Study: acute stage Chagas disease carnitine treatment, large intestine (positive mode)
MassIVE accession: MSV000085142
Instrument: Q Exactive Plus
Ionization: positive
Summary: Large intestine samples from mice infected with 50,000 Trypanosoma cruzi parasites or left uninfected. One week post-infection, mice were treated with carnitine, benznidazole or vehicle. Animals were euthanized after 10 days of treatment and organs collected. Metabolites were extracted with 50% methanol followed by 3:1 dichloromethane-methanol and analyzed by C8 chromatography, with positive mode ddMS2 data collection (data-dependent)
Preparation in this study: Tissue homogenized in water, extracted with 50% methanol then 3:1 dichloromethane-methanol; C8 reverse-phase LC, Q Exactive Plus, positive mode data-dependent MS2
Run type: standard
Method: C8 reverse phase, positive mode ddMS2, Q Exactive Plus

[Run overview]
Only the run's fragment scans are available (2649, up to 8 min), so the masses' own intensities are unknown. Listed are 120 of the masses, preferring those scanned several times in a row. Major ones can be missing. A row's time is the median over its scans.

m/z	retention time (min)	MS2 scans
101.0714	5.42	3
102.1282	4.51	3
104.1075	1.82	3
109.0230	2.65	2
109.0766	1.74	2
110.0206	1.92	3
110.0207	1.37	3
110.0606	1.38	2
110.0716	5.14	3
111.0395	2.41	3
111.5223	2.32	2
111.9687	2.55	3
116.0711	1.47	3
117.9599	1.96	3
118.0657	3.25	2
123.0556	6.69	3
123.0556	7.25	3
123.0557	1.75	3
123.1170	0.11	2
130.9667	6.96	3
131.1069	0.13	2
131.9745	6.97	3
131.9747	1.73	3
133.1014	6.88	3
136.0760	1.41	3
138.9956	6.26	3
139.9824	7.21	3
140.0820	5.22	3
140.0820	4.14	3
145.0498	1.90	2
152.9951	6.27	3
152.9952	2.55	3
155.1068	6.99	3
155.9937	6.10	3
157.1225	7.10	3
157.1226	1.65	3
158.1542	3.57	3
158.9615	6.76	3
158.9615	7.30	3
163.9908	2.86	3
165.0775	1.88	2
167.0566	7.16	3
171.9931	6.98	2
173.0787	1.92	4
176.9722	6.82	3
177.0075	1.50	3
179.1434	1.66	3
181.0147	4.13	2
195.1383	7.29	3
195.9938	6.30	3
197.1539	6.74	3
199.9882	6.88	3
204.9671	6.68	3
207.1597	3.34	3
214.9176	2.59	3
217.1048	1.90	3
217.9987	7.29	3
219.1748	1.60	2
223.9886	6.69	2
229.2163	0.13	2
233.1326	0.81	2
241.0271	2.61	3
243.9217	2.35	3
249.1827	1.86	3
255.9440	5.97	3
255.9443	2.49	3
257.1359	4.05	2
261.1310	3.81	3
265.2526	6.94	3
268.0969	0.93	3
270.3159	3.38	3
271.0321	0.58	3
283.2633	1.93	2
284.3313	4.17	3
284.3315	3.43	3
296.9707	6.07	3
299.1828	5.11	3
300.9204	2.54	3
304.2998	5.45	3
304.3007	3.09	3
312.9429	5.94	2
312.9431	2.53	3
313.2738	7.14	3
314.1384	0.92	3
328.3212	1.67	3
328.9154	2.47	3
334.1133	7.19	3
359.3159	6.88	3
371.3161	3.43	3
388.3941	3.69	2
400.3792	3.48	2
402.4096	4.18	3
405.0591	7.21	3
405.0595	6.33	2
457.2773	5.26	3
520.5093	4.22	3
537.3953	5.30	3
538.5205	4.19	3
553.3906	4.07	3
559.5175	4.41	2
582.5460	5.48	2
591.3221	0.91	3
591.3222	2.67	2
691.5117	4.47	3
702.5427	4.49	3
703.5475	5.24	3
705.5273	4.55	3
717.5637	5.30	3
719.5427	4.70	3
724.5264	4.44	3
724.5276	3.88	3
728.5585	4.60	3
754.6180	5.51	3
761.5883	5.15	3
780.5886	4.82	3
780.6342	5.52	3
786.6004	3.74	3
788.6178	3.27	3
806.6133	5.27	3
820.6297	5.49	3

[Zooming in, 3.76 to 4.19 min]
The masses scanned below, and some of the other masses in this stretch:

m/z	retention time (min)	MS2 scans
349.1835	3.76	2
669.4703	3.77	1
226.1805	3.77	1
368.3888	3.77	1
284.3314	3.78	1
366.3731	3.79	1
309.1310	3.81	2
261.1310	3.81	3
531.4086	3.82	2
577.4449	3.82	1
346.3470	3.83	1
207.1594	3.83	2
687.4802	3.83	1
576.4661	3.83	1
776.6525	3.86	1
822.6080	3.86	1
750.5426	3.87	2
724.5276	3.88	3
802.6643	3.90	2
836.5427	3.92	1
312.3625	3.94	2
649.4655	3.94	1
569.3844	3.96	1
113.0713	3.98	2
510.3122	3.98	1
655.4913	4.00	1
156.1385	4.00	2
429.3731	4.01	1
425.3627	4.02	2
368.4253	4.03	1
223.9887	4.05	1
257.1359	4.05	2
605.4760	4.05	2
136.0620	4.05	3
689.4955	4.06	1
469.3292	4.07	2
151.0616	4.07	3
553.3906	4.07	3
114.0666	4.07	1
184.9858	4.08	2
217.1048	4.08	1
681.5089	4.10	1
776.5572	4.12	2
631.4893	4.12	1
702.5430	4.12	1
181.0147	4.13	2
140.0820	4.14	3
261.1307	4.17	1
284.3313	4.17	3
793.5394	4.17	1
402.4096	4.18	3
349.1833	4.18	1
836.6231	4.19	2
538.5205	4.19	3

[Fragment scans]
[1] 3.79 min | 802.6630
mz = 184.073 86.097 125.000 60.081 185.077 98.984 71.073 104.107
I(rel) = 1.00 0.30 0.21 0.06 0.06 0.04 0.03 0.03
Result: By mass alone: 86.097 C5H12N+, 60.081 C3H10N+.

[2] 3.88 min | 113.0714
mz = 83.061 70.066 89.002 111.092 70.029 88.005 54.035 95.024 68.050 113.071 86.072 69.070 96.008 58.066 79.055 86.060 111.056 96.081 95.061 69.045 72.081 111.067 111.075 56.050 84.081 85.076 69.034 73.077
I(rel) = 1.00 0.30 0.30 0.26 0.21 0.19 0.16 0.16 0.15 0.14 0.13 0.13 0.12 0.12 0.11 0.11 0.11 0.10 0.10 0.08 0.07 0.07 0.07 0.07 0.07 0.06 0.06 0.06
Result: Ion C5H9N2O+, likely [M+H]+ of C5H8N2O; structure open. Confidence 0.71.
Chance of each structure for C5H8N2O [M+H]+:
- 2H-pyrimidin-1-ylmethanol, OCN1C=CC=NC1 (5%)
- 3-(2-oxoethylamino)propanenitrile, N#CCCNCC=O (5%)
- something else (90%)
Peak assignments:
- 54.035 = C3H4N+
- 56.050 = C3H6N+
- 58.066 = C3H8N+
- 68.050 = C4H6N+
- 69.034 = C4H5O+
- 69.045 = C3H5N2+
- 70.029 = C3H4NO+
- 70.066 = C4H8N+
- 83.061 = C4H7N2+
- 85.076 = C4H9N2+
- 86.060 = C4H8NO+
- 95.061 = C5H7N2+
- 113.071 = C5H9N2O+ precursor

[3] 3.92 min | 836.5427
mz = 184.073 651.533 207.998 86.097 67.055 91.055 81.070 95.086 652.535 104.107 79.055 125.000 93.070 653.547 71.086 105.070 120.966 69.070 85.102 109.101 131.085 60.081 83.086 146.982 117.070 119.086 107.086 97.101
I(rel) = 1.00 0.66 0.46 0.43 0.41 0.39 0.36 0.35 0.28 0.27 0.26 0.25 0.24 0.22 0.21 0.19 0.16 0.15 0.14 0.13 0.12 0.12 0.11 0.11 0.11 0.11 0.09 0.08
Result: Ion C46H79NO10P+, likely [M+H]+ of C46H78NO10P; structure open. A better scan would help confirm this. Confidence 0.74.
Peak assignments:
- 60.081 = C3H10N+
- 67.055 = C5H7+
- 69.070 = C5H9+
- 71.086 = C5H11+
- 79.055 = C6H7+
- 81.070 = C6H9+
- 83.086 = C6H11+
- 85.102 = C6H13+
- 86.097 = C5H12N+
- 91.055 = C7H7+
- 93.070 = C7H9+
- 95.086 = C7H11+
- 97.101 = C7H13+
- 104.107 = C5H14NO+
- 105.070 = C8H9+
- 107.086 = C8H11+
- 109.101 = C8H13+
- 117.070 = C9H9+
- 119.086 = C9H11+
- 125.000 = C2H6O4P+
- 131.085 = C10H11+
- 184.073 = C5H15NO4P+

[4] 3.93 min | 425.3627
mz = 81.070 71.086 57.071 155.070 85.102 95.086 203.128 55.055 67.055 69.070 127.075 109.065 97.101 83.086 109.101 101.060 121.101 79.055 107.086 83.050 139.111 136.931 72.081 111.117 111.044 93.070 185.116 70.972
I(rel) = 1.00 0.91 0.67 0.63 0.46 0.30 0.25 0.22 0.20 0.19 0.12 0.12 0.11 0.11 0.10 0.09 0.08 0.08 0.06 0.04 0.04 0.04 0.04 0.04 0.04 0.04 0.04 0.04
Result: Ion C26H49O4+, likely [M+H]+ of C26H48O4; structure open. Confidence 0.93.
Chance of each structure for C26H48O4 [M+H]+:
- DINCH, CC(C)CCCCCCOC(=O)C1CCCCC1C(=O)OCCCCCCC(C)C (40%)
- CC(C)CCCCCCCCCCCCCCCOC(=O)C1CCCCC1C(=O)O (10%)
- something else (50%)
Peak assignments:
- 55.055 = C4H7+
- 57.071 = C4H9+
- 67.055 = C5H7+
- 69.070 = C5H9+
- 71.086 = C5H11+
- 79.055 = C6H7+
- 81.070 = C6H9+
- 83.050 = C5H7O+
- 83.086 = C6H11+
- 85.102 = C6H13+
- 95.086 = C7H11+
- 97.101 = C7H13+
- 101.060 = C5H9O2+
- 107.086 = C8H11+
- 109.065 = C7H9O+
- 109.101 = C8H13+
- 121.101 = C9H13+
- 127.075 = C7H11O2+
- 139.111 = C9H15O+
- 155.070 = C8H11O3+
- 203.128 = C10H19O4+

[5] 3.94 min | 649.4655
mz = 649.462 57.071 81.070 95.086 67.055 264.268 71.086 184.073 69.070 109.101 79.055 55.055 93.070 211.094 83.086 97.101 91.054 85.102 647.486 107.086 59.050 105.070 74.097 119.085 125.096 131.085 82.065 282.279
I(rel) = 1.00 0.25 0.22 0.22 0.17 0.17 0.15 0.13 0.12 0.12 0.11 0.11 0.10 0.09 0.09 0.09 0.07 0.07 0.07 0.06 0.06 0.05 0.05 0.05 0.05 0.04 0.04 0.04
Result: By mass alone: 131.085 C10H11+, 119.085 C9H11+, 109.101 C8H13+, 107.086 C8H11+, 105.070 C8H9+, 97.101 C7H13+, 95.086 C7H11+, 93.070 C7H9+, 91.054 C7H7+, 85.102 C6H13+, 83.086 C6H11+, 82.065 C5H8N+, 81.070 C6H9+, 79.055 C6H7+, 74.097 C4H12N+, 71.086 C5H11+, 69.070 C5H9+, 67.055 C5H7+, 59.050 C3H7O+, 57.071 C4H9+, 55.055 C4H7+. Possible markers: 91.054 (benzyl or tropylium).

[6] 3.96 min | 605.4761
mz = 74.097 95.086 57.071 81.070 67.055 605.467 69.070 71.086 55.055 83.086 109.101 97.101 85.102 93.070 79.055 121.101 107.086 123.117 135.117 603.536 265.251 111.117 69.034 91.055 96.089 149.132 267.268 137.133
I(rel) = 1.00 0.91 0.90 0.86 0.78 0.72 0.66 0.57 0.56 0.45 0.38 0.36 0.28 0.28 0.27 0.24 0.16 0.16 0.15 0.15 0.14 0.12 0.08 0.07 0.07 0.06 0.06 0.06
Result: By mass alone: 149.132 C11H17+, 137.133 C10H17+, 135.117 C10H15+, 123.117 C9H15+, 121.101 C9H13+, 111.117 C8H15+, 109.101 C8H13+, 107.086 C8H11+, 97.101 C7H13+, 95.086 C7H11+, 93.070 C7H9+, 91.055 C7H7+, 85.102 C6H13+, 83.086 C6H11+, 81.070 C6H9+, 79.055 C6H7+, 74.097 C4H12N+, 71.086 C5H11+, 69.070 C5H9+, 69.034 C4H5O+, 67.055 C5H7+, 57.071 C4H9+, 55.055 C4H7+.

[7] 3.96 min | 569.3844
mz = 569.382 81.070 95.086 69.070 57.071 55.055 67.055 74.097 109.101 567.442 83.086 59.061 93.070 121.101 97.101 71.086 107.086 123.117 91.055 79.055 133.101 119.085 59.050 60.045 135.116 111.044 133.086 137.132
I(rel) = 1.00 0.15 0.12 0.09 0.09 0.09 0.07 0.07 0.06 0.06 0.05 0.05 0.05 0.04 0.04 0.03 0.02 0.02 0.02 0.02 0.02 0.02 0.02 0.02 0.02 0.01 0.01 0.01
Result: By mass alone: 135.116 C10H15+, 133.101 C10H13+, 133.086 C6H13O3+, 123.117 C9H15+, 121.101 C9H13+, 119.085 C9H11+, 111.044 C6H7O2+, 109.101 C8H13+, 107.086 C8H11+, 97.101 C7H13+, 95.086 C7H11+, 93.070 C7H9+, 91.055 C7H7+, 83.086 C6H11+, 81.070 C6H9+, 79.055 C6H7+, 74.097 C4H12N+, 71.086 C5H11+, 69.070 C5H9+, 67.055 C5H7+, 60.045 C2H6NO+, 59.061 C2H7N2+, 59.050 C3H7O+, 57.071 C4H9+, 55.055 C4H7+.

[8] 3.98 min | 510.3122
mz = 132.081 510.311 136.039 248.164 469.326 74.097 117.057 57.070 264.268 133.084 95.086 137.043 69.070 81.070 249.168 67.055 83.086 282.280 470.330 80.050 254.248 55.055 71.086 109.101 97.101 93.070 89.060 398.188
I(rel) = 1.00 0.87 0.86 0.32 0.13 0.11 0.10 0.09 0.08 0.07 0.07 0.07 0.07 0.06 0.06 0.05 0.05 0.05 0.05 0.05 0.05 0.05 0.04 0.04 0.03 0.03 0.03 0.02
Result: Ion C33H40N3O2+, likely [M+H]+ of C33H39N3O2; structure open. Confidence 0.95.
Peak assignments:
- 55.055 = C4H7+
- 57.070 = C4H9+
- 67.055 = C5H7+
- 69.070 = C5H9+
- 71.086 = C5H11+
- 74.097 = C4H12N+
- 80.050 = C5H6N+
- 81.070 = C6H9+
- 83.086 = C6H11+
- 95.086 = C7H11+
- 117.057 = C8H7N+•
- 132.081 = C9H10N+
- 136.039 = C7H6NO2+
- 510.311 = C33H40N3O2+ precursor

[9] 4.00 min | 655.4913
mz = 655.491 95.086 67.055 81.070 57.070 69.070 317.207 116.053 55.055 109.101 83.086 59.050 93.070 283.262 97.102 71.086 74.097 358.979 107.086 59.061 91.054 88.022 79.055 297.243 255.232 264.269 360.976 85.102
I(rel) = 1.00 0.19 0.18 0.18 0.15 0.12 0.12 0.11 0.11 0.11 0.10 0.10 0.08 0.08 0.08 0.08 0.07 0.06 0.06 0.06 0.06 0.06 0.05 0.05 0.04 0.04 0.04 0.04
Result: Ion formula probably C39H68NaO6+.
Peak assignments:
- 55.055 = C4H7+
- 57.070 = C4H9+
- 59.050 = C3H7O+
- 67.055 = C5H7+
- 69.070 = C5H9+
- 71.086 = C5H11+
- 79.055 = C6H7+
- 81.070 = C6H9+
- 83.086 = C6H11+
- 85.102 = C6H13+
- 91.054 = C7H7+
- 93.070 = C7H9+
- 95.086 = C7H11+
- 97.102 = C7H13+
- 107.086 = C8H11+
- 109.101 = C8H13+
- 255.232 = C16H31O2+
- 297.243 = C18H33O3+
- 655.491 = C39H68NaO6+ precursor

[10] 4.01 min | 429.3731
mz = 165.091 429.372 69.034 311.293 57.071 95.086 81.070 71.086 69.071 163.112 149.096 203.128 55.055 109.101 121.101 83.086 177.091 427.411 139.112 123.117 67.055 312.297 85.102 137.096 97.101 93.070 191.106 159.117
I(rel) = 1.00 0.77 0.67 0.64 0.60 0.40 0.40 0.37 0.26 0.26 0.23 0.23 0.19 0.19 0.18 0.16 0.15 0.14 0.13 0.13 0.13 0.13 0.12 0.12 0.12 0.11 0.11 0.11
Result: Ion C29H49O2+, likely [M+H]+ of C29H48O2; structure open. Confidence 0.72.
Chance of each structure:
- Cc1c(C)c2c(c(C)c1O)C=CC(C)(CCCC(C)CCCC(C)CCCC(C)C)O2 as [M+H]+ (26%)
- Tocopherylquinone, CC1=C(C)C(=O)C(CCC(C)(O)CCCC(C)CCCC(C)CCCC(C)C)=C(C)C1=O as [M+H-H2O]+ (9%)
- CC(=C=Cc1c(C)c(O)c(C)c(C)c1O)CCCC(C)CCCC(C)CCCC(C)C as [M+H]+ (9%)
- something else (56%)
Peak assignments:
- 55.055 = C4H7+
- 57.071 = C4H9+
- 67.055 = C5H7+
- 69.034 = C4H5O+
- 69.071 = C5H9+
- 71.086 = C5H11+
- 81.070 = C6H9+
- 83.086 = C6H11+
- 85.102 = C6H13+
- 93.070 = C7H9+
- 95.086 = C7H11+
- 97.101 = C7H13+
- 109.101 = C8H13+
- 121.101 = C9H13+
- 123.117 = C9H15+
- 137.096 = C9H13O+
- 139.112 = C9H15O+
- 149.096 = C10H13O+
- 159.117 = C12H15+
- 163.112 = C11H15O+
- 165.091 = C10H13O2+
- 177.091 = C11H13O2+
- 191.106 = C12H15O2+
- 429.372 = C29H49O2+ precursor

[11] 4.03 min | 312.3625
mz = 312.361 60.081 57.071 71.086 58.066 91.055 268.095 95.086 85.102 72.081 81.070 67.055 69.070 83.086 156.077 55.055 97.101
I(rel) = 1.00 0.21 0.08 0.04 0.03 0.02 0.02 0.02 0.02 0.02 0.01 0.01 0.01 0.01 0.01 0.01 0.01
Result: The ion is C21H46N+. Confidence 0.99.
Chance of each structure for C21H46N [M]+:
- trimethyl(octadecyl)azanium, CCCCCCCCCCCCCCCCCC[N+](C)(C)C (33%)
- something else (67%)
Peak assignments:
- 57.071 = C4H9+
- 58.066 = C3H8N+
- 60.081 = C3H10N+
- 69.070 = C5H9+
- 71.086 = C5H11+
- 72.081 = C4H10N+
- 83.086 = C6H11+
- 85.102 = C6H13+
- 312.361 = C21H46N+ precursor

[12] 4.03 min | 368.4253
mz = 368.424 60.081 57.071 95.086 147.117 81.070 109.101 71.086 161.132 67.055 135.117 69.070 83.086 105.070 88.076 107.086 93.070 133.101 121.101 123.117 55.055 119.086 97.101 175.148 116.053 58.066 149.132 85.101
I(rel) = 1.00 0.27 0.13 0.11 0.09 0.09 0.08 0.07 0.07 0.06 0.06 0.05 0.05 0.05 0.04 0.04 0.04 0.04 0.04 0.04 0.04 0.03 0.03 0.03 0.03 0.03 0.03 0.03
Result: Ion formula probably C25H54N+.

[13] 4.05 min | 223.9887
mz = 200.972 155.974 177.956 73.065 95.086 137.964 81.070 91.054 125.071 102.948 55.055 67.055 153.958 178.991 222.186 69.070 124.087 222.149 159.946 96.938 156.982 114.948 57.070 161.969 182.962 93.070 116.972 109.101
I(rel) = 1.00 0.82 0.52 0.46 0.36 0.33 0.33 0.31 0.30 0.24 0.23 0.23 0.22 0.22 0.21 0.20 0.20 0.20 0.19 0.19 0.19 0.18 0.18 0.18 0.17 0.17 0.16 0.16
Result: Reads as inorganic or metal-containing ion. A better scan would help confirm this. Confidence 0.78.

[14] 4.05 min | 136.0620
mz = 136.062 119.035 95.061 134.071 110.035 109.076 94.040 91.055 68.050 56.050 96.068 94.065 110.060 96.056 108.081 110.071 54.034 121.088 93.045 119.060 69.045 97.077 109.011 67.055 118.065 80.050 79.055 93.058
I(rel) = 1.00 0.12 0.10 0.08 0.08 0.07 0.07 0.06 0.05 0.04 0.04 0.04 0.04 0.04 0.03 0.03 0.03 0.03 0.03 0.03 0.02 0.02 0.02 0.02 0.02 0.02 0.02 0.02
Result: The ion is C5H6N5+.

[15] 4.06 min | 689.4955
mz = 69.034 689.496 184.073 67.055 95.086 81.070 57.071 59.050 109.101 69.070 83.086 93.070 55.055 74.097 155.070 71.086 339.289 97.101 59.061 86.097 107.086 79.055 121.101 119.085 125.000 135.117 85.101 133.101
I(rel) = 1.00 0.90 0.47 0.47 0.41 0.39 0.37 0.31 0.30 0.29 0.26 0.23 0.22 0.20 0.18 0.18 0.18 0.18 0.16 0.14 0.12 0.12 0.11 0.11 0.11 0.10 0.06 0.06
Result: By mass alone: 135.117 C10H15+, 133.101 C10H13+, 121.101 C9H13+, 119.085 C9H11+, 109.101 C8H13+, 107.086 C8H11+, 97.101 C7H13+, 95.086 C7H11+, 93.070 C7H9+, 86.097 C5H12N+, 85.101 C6H13+, 83.086 C6H11+, 81.070 C6H9+, 79.055 C6H7+, 74.097 C4H12N+, 71.086 C5H11+, 69.070 C5H9+, 69.034 C4H5O+, 67.055 C5H7+, 59.061 C2H7N2+, 59.050 C3H7O+, 57.071 C4H9+, 55.055 C4H7+.

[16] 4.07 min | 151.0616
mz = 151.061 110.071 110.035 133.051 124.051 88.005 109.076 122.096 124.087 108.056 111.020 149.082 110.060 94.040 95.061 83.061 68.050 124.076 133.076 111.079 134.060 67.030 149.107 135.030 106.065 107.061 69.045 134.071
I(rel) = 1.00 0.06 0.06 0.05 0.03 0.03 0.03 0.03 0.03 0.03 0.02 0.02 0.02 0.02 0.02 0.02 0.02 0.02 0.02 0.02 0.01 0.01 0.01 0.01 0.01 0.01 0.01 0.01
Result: The ion is C6H7N4O+.

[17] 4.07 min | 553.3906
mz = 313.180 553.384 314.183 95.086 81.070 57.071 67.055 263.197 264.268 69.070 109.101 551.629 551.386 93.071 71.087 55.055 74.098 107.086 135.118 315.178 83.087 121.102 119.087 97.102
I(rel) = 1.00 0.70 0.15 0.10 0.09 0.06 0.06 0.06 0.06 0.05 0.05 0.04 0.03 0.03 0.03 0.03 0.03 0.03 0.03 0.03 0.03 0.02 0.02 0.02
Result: By mass alone: 95.086 C7H11+, 81.070 C6H9+, 67.055 C5H7+, 57.071 C4H9+.

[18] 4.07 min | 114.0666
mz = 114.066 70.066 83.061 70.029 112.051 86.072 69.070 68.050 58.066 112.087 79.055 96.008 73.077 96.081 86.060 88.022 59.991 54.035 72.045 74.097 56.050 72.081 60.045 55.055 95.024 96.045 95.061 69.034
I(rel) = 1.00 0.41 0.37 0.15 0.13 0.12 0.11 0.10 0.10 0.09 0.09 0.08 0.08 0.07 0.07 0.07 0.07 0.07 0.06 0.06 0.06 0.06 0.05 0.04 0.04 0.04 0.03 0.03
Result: The ion is C4H8N3O+.

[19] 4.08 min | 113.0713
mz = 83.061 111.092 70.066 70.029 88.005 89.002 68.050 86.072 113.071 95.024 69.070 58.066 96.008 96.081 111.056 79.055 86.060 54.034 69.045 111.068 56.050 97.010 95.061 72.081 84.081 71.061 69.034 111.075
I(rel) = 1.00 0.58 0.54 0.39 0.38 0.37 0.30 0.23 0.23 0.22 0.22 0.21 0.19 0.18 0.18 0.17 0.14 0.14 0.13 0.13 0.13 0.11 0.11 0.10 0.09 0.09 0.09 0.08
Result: Ion C5H9N2O+, likely [M+H]+ of C5H8N2O; structure open. Confidence 0.70.
Chance of each structure for C5H8N2O [M+H]+:
- 2H-pyrimidin-1-ylmethanol, OCN1C=CC=NC1 (5%)
- 3-(2-oxoethylamino)propanenitrile, N#CCCNCC=O (5%)
- something else (90%)
Peak assignments:
- 54.034 = C3H4N+
- 56.050 = C3H6N+
- 58.066 = C3H8N+
- 68.050 = C4H6N+
- 69.034 = C4H5O+
- 69.045 = C3H5N2+
- 70.029 = C3H4NO+
- 70.066 = C4H8N+
- 71.061 = C3H7N2+
- 83.061 = C4H7N2+
- 86.060 = C4H8NO+
- 95.061 = C5H7N2+
- 113.071 = C5H9N2O+ precursor

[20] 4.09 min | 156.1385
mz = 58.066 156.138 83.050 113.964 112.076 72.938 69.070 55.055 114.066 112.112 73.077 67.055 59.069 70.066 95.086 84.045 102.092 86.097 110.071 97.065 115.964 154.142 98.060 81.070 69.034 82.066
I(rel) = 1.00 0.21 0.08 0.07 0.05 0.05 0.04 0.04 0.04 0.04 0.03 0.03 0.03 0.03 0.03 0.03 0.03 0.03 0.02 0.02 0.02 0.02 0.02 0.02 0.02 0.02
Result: Likely Triacetonamine, CC1(C)CC(=O)CC(C)(C)N1 (C9H17NO, [M+H]+). Confidence 0.81.
Chance of each structure for C9H17NO [M+H]+:
- Triacetonamine, CC1(C)CC(=O)CC(C)(C)N1 (81%)
- something else (19%)
Peak assignments:
- 55.055 = C4H7+
- 58.066 = C3H8N+
- 69.070 = C5H9+
- 83.050 = C5H7O+
- 112.076 = C6H10NO+
- 156.138 = C9H18NO+ precursor

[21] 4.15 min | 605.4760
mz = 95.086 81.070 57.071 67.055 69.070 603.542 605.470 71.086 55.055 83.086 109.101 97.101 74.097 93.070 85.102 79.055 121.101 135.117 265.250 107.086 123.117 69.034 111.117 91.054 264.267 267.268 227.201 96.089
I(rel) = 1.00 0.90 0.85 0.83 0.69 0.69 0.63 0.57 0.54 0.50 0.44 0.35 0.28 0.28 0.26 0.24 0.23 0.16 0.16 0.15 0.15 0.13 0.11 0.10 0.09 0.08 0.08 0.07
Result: Ion formula probably C37H65O6+.
Peak assignments:
- 55.055 = C4H7+
- 57.071 = C4H9+
- 67.055 = C5H7+
- 69.034 = C4H5O+
- 69.070 = C5H9+
- 71.086 = C5H11+
- 79.055 = C6H7+
- 81.070 = C6H9+
- 83.086 = C6H11+
- 85.102 = C6H13+
- 91.054 = C7H7+
- 93.070 = C7H9+
- 95.086 = C7H11+
- 97.101 = C7H13+
- 107.086 = C8H11+
- 109.101 = C8H13+
- 111.117 = C8H15+
- 121.101 = C9H13+
- 123.117 = C9H15+
- 135.117 = C10H15+
- 227.201 = C14H27O2+
- 267.268 = C18H35O+

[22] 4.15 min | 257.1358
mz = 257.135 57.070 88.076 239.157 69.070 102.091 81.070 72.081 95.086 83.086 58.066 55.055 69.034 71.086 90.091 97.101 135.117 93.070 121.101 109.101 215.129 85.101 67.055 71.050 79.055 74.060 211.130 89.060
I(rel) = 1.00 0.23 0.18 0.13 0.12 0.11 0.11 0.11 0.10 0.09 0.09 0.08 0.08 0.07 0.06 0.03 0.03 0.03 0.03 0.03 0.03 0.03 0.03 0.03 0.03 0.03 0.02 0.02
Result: Mass differences fit CH2O2 to 211.130. By mass alone: 121.101 C9H13+, 102.091 C5H12NO+, 97.101 C7H13+, 95.086 C7H11+, 93.070 C7H9+, 90.091 C4H12NO+, 89.060 C4H9O2+, 88.076 C4H10NO+, 85.101 C6H13+, 83.086 C6H11+, 81.070 C6H9+, 79.055 C6H7+, 74.060 C3H8NO+, 72.081 C4H10N+, 71.086 C5H11+, 71.050 C4H7O+, 69.070 C5H9+, 67.055 C5H7+, 58.066 C3H8N+, 57.070 C4H9+, 55.055 C4H7+.

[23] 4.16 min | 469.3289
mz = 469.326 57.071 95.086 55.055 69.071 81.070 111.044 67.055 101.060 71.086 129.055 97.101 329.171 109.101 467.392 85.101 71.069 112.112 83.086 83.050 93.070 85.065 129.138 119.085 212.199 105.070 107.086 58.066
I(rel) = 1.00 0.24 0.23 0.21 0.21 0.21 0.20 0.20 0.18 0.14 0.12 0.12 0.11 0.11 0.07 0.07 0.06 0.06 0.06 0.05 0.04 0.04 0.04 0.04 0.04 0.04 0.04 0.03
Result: Tentative formulas, best first: C25H45N2O6+, score 0.10. By mass alone: 129.138 C7H17N2+, 119.085 C9H11+, 112.112 C7H14N+, 111.044 C6H7O2+, 109.101 C8H13+, 107.086 C8H11+, 105.070 C8H9+, 101.060 C5H9O2+, 97.101 C7H13+, 95.086 C7H11+, 93.070 C7H9+, 85.101 C6H13+, 85.065 C5H9O+, 83.086 C6H11+, 83.050 C5H7O+, 81.070 C6H9+, 71.086 C5H11+, 69.071 C5H9+, 67.055 C5H7+, 58.066 C3H8N+, 57.071 C4H9+, 55.055 C4H7+.

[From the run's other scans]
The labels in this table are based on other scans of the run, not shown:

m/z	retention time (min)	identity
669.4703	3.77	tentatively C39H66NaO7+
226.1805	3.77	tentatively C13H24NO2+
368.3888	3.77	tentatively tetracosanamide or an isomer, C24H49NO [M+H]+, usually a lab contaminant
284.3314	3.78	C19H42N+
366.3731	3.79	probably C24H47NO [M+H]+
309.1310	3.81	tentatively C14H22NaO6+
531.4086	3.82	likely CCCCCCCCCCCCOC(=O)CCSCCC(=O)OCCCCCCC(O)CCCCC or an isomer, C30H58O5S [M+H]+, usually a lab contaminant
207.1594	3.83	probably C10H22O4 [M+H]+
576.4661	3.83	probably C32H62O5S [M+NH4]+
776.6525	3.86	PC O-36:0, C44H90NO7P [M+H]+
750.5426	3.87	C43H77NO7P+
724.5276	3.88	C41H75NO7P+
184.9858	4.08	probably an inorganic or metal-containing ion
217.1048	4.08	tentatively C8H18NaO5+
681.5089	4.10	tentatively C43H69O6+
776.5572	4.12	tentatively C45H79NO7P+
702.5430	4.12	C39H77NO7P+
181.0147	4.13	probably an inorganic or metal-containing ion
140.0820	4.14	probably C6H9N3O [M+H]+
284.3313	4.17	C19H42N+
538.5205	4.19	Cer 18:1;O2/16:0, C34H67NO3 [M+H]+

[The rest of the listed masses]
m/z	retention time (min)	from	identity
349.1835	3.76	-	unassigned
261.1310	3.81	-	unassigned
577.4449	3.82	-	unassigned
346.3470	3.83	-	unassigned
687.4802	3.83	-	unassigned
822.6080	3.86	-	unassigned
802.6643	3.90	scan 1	unassigned
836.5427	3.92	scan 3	probably C46H78NO10P [M+H]+
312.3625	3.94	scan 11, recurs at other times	C21H46N+ (perhaps background, or a peak's tail)
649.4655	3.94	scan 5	unassigned
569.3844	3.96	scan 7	unassigned
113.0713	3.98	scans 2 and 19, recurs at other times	probably C5H8N2O [M+H]+ (perhaps background, or a peak's tail)
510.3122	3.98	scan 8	probably C33H39N3O2 [M+H]+
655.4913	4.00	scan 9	tentatively C39H68NaO6+
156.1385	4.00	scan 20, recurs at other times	likely Triacetonamine, C9H17NO [M+H]+, usually a lab contaminant (perhaps background, or a peak's tail)
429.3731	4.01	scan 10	probably C29H48O2 [M+H]+
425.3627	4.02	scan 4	probably C26H48O4 [M+H]+
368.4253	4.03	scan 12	tentatively C25H54N+
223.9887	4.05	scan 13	probably an inorganic or metal-containing ion
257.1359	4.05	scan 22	unassigned
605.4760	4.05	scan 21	tentatively C37H65O6+
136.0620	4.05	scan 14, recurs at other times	probably C5H6N5+ (perhaps background, or a peak's tail)
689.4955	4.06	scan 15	unassigned
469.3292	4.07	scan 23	unassigned
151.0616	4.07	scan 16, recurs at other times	probably C6H7N4O+ (perhaps background, or a peak's tail)
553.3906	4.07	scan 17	unassigned
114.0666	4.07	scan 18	probably C4H8N3O+
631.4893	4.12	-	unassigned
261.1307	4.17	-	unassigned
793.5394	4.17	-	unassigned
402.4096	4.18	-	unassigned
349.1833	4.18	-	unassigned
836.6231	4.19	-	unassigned